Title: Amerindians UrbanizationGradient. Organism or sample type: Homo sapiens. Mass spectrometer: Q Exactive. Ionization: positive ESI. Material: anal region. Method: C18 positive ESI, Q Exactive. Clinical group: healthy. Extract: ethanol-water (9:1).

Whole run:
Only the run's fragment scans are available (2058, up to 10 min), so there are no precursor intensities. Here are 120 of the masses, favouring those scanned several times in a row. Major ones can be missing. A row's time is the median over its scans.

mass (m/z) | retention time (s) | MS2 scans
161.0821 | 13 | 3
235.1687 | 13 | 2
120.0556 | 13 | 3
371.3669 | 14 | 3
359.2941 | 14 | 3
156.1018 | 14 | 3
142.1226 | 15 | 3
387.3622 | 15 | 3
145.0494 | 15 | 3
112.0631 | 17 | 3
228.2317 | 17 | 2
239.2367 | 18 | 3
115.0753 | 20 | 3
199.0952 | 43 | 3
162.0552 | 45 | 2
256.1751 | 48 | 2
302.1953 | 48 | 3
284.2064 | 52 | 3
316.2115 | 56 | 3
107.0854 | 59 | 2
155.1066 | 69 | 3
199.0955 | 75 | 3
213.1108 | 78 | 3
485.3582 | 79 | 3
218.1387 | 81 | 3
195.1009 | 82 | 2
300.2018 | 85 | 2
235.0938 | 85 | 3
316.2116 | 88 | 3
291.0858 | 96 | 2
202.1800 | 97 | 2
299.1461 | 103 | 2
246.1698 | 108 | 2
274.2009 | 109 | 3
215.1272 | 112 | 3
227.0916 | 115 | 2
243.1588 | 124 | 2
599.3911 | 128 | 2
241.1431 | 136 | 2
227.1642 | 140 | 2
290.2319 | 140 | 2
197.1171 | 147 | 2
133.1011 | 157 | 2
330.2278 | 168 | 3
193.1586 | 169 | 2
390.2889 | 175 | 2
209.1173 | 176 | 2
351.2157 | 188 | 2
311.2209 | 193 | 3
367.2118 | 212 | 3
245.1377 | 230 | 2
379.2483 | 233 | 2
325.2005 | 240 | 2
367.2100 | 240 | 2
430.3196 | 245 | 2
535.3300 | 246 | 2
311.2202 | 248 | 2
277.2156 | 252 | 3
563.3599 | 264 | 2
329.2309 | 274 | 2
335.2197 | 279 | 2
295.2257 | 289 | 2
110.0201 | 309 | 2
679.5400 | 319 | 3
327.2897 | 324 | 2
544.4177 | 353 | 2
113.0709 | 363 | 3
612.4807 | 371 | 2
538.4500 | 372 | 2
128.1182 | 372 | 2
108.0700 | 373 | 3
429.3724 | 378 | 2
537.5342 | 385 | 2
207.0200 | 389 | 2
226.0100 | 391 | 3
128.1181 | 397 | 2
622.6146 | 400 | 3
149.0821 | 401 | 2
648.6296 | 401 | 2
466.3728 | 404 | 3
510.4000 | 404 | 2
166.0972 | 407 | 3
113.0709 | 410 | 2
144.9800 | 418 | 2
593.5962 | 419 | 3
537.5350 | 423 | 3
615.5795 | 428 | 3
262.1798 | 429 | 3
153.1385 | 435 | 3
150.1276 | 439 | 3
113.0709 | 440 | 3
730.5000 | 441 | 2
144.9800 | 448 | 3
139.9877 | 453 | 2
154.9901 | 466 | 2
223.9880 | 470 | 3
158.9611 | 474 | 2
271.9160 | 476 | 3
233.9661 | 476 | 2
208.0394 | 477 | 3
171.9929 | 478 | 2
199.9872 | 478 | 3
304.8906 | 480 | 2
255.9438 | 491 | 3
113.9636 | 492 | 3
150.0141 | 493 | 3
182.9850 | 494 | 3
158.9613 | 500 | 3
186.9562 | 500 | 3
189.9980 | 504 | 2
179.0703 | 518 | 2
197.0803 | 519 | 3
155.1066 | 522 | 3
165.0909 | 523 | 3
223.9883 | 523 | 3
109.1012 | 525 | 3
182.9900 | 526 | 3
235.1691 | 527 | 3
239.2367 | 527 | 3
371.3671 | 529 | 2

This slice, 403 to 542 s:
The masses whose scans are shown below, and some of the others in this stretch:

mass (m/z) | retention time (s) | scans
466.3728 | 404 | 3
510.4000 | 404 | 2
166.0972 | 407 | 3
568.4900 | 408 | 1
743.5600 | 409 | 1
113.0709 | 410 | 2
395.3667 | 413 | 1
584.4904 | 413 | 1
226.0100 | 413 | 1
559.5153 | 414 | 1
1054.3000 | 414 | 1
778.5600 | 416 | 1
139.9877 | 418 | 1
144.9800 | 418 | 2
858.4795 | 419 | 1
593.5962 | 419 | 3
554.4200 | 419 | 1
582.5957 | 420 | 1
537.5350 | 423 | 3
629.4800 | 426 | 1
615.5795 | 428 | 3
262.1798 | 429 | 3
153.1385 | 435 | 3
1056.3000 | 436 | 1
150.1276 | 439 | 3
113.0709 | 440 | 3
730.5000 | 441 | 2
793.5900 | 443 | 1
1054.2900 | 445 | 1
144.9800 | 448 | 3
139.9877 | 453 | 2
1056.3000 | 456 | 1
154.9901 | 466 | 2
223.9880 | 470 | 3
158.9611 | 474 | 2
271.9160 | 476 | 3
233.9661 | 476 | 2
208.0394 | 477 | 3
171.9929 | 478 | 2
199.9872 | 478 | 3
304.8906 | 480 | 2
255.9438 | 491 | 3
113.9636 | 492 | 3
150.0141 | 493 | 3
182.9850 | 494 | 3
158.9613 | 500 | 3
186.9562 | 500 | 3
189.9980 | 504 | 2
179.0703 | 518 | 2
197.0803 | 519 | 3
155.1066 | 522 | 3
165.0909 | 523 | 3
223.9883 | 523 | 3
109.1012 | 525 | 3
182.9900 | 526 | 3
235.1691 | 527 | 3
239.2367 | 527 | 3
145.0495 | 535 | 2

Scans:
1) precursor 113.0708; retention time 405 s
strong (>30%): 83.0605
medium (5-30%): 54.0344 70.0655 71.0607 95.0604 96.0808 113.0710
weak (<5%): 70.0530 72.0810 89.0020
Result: C5H9N2O+; most likely C5H8N2O as [M+H]+. No structure assigned. Estimated probability 0.77.
Fragment ions: 54.0344 = C3H4N+ | 70.0655 = C4H8N+ | 71.0607 = C3H7N2+ | 83.0605 = C4H7N2+ | 95.0604 = C5H7N2+ | 113.0710 = C5H9N2O+ (precursor)

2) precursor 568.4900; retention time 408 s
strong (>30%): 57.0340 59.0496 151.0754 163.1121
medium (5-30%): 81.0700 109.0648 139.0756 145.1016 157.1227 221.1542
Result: By mass alone: 163.1121 C11H15O+, 157.1227 C9H17O2+, 145.1016 C11H13+, 81.0700 C6H9+, 59.0496 C3H7O+, 57.0340 C3H5O+. Tentative formulas, best first: C34H66NO5+ 0.46. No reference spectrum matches.

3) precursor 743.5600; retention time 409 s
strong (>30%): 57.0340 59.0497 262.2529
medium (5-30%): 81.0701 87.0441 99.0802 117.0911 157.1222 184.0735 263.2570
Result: C40H80NaO10+; most likely C20H40O5 as [2M+Na]+. No structure assigned. This ion alone may not settle the call. Estimated probability 0.75.
Fragment ions: 57.0340 = C3H5O+ | 59.0497 = C3H7O+ | 81.0701 = C6H9+ | 87.0441 = C4H7O2+ | 99.0802 = C6H11O+ | 117.0911 = C6H13O2+ | 157.1222 = C9H17O2+

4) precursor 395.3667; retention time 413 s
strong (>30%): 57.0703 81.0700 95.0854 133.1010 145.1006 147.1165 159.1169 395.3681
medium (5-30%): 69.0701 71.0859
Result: C29H47+; most likely C29H50O2 as [M+H-2H2O]+. No structure assigned. Estimated probability 0.85. Class: Steroids and steroid derivatives.
Fragment ions: 57.0703 = C4H9+ | 69.0701 = C5H9+ | 71.0859 = C5H11+ | 81.0700 = C6H9+ | 95.0854 = C7H11+ | 145.1006 = C11H13+ | 147.1165 = C11H15+ | 159.1169 = C12H15+ | 395.3681 = C29H47+ (precursor)

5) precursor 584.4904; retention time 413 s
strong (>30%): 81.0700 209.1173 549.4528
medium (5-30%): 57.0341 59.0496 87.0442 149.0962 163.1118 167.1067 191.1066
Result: Neutral losses: H2O + NH3 to 549.4528. Tentative formulas, best first: C34H66NO6+ 0.66. Top candidate: [M+NH4]+ of C34H62O6. Under C34H66NO6+: assigned product ions: 549.4528 C34H61O5+, 209.1173 C12H17O3+, 191.1066 C12H15O2+, 167.1067 C10H15O2+, 163.1118 C11H15O+, 149.0962 C10H13O+, 87.0442 C4H7O2+, 81.0700 C6H9+, 59.0496 C3H7O+, 57.0341 C3H5O+. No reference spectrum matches.

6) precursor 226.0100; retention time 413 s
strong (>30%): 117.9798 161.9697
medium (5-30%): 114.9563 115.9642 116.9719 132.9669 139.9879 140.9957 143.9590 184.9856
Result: Reads as inorganic or metal-containing ion. Estimated probability 0.80.

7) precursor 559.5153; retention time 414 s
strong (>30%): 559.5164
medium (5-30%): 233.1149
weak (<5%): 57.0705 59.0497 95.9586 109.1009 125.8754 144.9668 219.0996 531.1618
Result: Composition C34H68N2NaO2+; not identified further. This ion alone may not settle the call.

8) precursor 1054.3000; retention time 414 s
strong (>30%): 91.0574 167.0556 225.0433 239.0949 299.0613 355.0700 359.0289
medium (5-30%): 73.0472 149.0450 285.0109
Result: Reads as siloxane background ion. Estimated probability 0.95.

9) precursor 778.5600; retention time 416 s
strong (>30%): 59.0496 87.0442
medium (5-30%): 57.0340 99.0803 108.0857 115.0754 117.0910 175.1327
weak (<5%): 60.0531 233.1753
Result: By mass alone: 87.0442 C4H7O2+, 59.0496 C3H7O+, 57.0340 C3H5O+. No confident formula. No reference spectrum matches.

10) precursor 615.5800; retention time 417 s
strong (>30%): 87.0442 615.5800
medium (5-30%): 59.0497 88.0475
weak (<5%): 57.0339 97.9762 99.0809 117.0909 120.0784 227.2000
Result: Tentatively CCCCCCCCCCCCCCCCCC(=O)NCCNC(=O)CCCCCCCCCCCCCCCCC or a related isomer (C38H76N2O2, [M+Na]+). Estimated probability 0.70. Class: Fatty Acyls. This ion alone may not settle the call.
Fragment ions: 59.0497 = C3H7O+ | 87.0442 = C4H7O2+ | 615.5800 = C38H76N2NaO2+ (precursor)

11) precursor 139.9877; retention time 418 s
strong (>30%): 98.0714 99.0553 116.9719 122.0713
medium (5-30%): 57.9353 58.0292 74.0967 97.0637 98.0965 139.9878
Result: Reads as inorganic or metal-containing ion. A better scan would help confirm this. Estimated probability 0.78.

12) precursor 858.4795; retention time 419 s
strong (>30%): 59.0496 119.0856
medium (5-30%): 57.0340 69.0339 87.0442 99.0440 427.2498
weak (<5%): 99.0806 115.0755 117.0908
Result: By mass alone: 119.0856 C9H11+, 87.0442 C4H7O2+, 69.0339 C4H5O+, 59.0496 C3H7O+, 57.0340 C3H5O+. No confident formula. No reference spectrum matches.

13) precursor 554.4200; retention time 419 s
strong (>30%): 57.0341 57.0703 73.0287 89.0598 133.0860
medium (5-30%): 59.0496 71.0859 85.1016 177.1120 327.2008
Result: By mass alone: 89.0598 C4H9O2+, 85.1016 C6H13+, 73.0287 C3H5O2+, 71.0859 C5H11+, 59.0496 C3H7O+, 57.0703 C4H9+, 57.0341 C3H5O+. Commonly read as 89.0598 (polyethylene glycol unit), though other structures fit. No confident formula. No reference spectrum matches.

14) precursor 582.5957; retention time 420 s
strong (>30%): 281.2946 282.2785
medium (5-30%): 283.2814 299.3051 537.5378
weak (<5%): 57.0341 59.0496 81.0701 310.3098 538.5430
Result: Likely N-[2-(hexadecanoylamino)ethyl]octadecanamide, CCCCCCCCCCCCCCCCCC(=O)NCCNC(=O)CCCCCCCCCCCCCCC or a close isomer (C36H72N2O2, [M+NH4]+). Estimated probability 0.70.
Fragment ions: 281.2946 = C18H37N2+ | 282.2785 = C18H36NO+ | 299.3051 = C18H39N2O+ | 537.5378 = C34H69N2O2+

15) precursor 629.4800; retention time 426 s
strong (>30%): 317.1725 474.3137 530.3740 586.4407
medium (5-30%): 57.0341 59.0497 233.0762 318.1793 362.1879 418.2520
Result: By mass alone: 59.0497 C3H7O+, 57.0341 C3H5O+. No confident formula. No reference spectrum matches.

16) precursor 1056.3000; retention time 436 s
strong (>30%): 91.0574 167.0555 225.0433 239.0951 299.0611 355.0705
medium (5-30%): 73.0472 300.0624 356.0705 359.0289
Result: Reads as siloxane background ion. Estimated probability 0.95.

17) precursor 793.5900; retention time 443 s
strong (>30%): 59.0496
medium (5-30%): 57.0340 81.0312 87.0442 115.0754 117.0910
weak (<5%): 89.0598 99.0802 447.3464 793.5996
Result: Ion formula probably C46H83NO7P+. The selected precursor is its M+1 isotope peak. Estimated probability 0.52.

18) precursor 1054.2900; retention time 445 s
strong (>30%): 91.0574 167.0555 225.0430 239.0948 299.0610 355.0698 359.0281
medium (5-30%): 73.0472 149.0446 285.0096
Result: Reads as siloxane background ion. Estimated probability 0.95.

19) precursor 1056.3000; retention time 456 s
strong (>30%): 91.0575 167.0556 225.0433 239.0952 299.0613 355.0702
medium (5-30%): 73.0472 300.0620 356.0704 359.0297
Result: Reads as siloxane background ion. Estimated probability 0.95.

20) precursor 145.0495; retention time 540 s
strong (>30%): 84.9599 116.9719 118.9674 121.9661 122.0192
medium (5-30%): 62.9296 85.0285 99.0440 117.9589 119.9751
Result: Composition C6H9O4+; not identified further. Much of the strong signal is not assigned to this ion.

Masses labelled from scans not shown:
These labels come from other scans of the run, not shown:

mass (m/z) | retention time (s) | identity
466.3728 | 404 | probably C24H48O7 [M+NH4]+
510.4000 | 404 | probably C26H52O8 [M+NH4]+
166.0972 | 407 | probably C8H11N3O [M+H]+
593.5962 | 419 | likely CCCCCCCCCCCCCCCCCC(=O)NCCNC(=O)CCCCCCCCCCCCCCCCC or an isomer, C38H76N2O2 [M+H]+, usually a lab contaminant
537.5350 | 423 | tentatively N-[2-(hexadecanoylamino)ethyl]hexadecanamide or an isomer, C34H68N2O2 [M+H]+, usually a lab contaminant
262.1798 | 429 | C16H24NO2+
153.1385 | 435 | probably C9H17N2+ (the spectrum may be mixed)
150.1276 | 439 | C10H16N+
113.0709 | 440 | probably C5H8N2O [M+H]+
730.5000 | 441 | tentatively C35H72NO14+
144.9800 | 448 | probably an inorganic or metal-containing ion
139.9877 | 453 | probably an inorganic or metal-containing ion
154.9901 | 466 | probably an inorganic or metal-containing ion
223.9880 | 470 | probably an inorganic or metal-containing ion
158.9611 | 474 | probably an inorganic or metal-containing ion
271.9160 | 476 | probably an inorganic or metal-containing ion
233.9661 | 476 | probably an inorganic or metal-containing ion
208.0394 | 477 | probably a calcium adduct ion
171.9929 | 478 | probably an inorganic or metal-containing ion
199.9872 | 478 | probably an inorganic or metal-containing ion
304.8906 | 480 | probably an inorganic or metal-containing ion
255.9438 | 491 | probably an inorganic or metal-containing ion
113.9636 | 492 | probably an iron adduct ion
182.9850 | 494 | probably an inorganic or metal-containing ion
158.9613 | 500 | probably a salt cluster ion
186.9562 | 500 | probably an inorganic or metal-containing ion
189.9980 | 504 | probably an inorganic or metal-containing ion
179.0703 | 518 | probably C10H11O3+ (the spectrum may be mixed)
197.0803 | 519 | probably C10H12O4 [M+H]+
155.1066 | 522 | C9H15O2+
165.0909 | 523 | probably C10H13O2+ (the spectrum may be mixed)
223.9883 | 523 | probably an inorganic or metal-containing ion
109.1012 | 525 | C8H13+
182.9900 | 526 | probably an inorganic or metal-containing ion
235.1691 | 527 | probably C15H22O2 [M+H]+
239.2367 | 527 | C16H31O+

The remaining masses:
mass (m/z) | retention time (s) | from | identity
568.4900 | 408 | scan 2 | unassigned
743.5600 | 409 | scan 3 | probably C20H40O5 [2M+Na]+
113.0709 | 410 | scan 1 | probably C5H8N2O [M+H]+
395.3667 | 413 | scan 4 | probably C29H50O2 [M+H-2H2O]+
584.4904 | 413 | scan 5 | unassigned
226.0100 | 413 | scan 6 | probably an inorganic or metal-containing ion
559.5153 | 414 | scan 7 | probably C34H68N2NaO2+
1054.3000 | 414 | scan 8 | probably a siloxane background ion
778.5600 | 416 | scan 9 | unassigned
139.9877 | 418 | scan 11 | probably an inorganic or metal-containing ion
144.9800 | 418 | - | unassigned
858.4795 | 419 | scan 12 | unassigned
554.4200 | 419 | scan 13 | unassigned
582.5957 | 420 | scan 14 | likely N-[2-(hexadecanoylamino)ethyl]octadecanamide or an isomer, C36H72N2O2 [M+NH4]+, usually a lab contaminant
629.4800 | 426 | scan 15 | unassigned
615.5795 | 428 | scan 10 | tentatively CCCCCCCCCCCCCCCCCC(=O)NCCNC(=O)CCCCCCCCCCCCCCCCC or an isomer, C38H76N2O2 [M+Na]+, usually a lab contaminant
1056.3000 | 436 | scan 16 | probably a siloxane background ion
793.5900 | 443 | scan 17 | perhaps an isotope peak of C46H83NO7P+
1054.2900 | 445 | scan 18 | probably a siloxane background ion
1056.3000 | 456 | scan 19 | probably a siloxane background ion
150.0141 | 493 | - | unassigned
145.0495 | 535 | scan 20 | probably C6H9O4+ (the spectrum may be mixed)